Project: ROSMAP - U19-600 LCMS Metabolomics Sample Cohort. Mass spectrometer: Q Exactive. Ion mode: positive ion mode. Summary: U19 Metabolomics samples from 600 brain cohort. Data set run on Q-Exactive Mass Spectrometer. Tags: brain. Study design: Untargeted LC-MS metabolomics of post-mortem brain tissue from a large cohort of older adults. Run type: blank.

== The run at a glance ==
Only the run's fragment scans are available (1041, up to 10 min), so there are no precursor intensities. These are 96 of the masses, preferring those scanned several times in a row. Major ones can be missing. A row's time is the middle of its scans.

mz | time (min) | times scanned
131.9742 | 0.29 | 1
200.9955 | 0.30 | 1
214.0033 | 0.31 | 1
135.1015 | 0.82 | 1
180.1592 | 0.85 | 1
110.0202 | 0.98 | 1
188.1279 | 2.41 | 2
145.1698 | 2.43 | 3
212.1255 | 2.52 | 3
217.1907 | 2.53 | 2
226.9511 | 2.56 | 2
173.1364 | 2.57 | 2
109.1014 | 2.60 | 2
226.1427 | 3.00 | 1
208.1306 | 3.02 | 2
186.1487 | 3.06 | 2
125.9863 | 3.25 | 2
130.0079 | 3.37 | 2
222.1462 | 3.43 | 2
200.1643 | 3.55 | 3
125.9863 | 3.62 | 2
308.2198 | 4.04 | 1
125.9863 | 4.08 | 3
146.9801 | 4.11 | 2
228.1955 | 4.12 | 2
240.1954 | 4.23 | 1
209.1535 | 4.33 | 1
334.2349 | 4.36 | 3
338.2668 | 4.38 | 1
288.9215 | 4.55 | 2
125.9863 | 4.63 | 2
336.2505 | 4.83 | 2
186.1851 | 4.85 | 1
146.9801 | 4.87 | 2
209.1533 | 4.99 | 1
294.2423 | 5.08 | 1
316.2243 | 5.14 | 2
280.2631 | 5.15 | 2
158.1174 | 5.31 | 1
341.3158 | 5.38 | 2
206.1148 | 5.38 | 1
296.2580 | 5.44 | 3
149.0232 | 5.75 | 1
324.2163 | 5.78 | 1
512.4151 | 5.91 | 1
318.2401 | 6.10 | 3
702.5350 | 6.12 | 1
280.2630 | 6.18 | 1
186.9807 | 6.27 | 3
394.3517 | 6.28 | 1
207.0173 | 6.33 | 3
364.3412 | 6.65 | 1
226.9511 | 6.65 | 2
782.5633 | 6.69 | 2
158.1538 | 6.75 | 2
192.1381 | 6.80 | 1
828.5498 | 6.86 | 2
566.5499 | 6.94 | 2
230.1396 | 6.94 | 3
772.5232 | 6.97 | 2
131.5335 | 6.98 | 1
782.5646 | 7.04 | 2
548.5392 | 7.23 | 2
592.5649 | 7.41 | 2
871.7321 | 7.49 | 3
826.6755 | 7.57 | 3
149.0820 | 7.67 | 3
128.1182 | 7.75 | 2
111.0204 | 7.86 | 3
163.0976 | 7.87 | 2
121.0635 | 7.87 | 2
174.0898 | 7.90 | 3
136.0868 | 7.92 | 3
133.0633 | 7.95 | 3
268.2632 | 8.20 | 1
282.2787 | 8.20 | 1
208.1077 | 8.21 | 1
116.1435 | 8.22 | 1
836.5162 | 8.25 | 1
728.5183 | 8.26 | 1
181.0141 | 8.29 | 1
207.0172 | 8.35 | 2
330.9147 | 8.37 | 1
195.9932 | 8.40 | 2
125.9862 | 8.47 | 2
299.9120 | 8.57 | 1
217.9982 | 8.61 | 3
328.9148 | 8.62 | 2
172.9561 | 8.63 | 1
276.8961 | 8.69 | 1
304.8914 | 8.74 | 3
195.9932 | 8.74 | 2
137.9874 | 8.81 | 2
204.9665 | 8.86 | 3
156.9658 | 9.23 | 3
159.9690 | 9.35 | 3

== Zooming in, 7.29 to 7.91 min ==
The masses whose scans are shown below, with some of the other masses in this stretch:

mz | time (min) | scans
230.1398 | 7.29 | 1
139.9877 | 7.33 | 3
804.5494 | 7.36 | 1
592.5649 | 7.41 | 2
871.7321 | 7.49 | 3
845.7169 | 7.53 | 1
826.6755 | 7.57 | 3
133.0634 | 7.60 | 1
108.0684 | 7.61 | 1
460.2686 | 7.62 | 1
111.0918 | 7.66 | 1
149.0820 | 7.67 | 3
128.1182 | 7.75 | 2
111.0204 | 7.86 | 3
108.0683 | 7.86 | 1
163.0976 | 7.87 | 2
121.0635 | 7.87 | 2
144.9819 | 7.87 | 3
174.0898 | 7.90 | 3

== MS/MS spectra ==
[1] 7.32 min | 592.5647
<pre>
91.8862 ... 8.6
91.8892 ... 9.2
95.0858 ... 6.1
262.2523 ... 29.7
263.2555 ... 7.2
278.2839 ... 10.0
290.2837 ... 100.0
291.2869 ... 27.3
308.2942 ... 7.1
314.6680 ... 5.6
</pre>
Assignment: Tentatively the lipid Cer 38:2;O2 (C38H73NO3, [M+H]+). This scan alone may not settle the call.
Assigned peaks:
- 95.0858 C7H11+
- 262.2523 C18H32N+
- 278.2839 C19H36N+
- 290.2837 C20H36N+
- 308.2942 C20H38NO+

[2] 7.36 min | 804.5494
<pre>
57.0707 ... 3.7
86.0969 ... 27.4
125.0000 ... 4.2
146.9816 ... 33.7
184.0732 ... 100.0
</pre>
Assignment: Likely the lipid PC 38:7 (C46H78NO8P, [M+H]+).
Assigned peaks:
- 86.0969 C5H12N+
- 125.0000 C2H6O4P+
- 184.0732 C5H15NO4P+

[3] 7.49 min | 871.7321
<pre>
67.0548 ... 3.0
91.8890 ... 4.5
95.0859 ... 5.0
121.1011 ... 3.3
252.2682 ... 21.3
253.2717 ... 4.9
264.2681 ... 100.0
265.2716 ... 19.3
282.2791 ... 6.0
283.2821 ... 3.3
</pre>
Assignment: Best ion formula, uncertain: C50H99N2O9+.
Assigned peaks:
- 95.0859 C7H11+
- 252.2682 C17H34N+
- 264.2681 C18H34N+
- 282.2791 C18H36NO+

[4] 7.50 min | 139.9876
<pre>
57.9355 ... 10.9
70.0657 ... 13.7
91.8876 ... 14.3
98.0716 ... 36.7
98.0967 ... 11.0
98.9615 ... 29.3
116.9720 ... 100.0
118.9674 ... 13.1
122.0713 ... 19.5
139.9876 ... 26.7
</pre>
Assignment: Reads as inorganic or metal-containing ion.

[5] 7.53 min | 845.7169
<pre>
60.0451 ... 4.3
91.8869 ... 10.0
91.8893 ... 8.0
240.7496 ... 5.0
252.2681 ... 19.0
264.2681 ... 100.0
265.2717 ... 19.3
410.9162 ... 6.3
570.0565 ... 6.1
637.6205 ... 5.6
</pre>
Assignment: Best ion formula, uncertain: C48H97N2O9+. This ion alone may not settle the call.
Assigned peaks:
- 60.0451 C2H6NO+
- 252.2681 C17H34N+
- 264.2681 C18H34N+

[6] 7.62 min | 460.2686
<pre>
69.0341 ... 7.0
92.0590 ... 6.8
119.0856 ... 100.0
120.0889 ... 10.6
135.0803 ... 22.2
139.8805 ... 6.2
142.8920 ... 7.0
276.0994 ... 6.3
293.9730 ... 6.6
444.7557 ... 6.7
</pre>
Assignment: Best ion formula, uncertain: C26H38NO6+. This scan alone may not settle the call.
Assigned peaks:
- 69.0341 C4H5O+
- 119.0856 C9H11+
- 135.0803 C9H11O+

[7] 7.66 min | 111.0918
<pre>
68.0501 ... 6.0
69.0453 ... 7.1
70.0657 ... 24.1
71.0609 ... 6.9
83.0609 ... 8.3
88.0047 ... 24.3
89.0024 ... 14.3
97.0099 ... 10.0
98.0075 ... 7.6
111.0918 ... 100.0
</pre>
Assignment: Composition C6H11N2+; not identified further.
Assigned peaks:
- 68.0501 C4H6N+
- 69.0453 C3H5N2+
- 70.0657 C4H8N+
- 71.0609 C3H7N2+
- 83.0609 C4H7N2+
- 111.0918 precursor

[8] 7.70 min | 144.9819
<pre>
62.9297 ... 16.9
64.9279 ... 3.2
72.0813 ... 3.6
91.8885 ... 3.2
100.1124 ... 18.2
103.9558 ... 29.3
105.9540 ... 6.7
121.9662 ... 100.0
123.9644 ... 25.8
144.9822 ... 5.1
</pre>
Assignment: Reads as inorganic or metal-containing ion.

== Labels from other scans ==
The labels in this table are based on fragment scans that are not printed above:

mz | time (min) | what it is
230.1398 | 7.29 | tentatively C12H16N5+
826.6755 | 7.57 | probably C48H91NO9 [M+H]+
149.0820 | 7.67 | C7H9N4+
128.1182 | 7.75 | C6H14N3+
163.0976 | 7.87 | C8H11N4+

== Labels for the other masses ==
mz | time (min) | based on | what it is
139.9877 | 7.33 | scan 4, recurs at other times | probably an inorganic or metal-containing ion (perhaps background, or a peak's tail)
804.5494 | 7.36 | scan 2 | likely PC 38:7, C46H78NO8P [M+H]+
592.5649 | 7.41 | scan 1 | tentatively Cer 38:2;O2, C38H73NO3 [M+H]+
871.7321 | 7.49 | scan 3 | tentatively C50H99N2O9+
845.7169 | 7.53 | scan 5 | tentatively C48H97N2O9+
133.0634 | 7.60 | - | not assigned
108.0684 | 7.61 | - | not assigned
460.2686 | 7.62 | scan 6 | tentatively C26H38NO6+
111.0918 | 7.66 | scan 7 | C6H11N2+
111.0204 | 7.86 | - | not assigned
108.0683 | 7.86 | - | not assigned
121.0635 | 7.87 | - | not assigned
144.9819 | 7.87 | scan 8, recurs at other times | probably an inorganic or metal-containing ion (perhaps background, or a peak's tail)
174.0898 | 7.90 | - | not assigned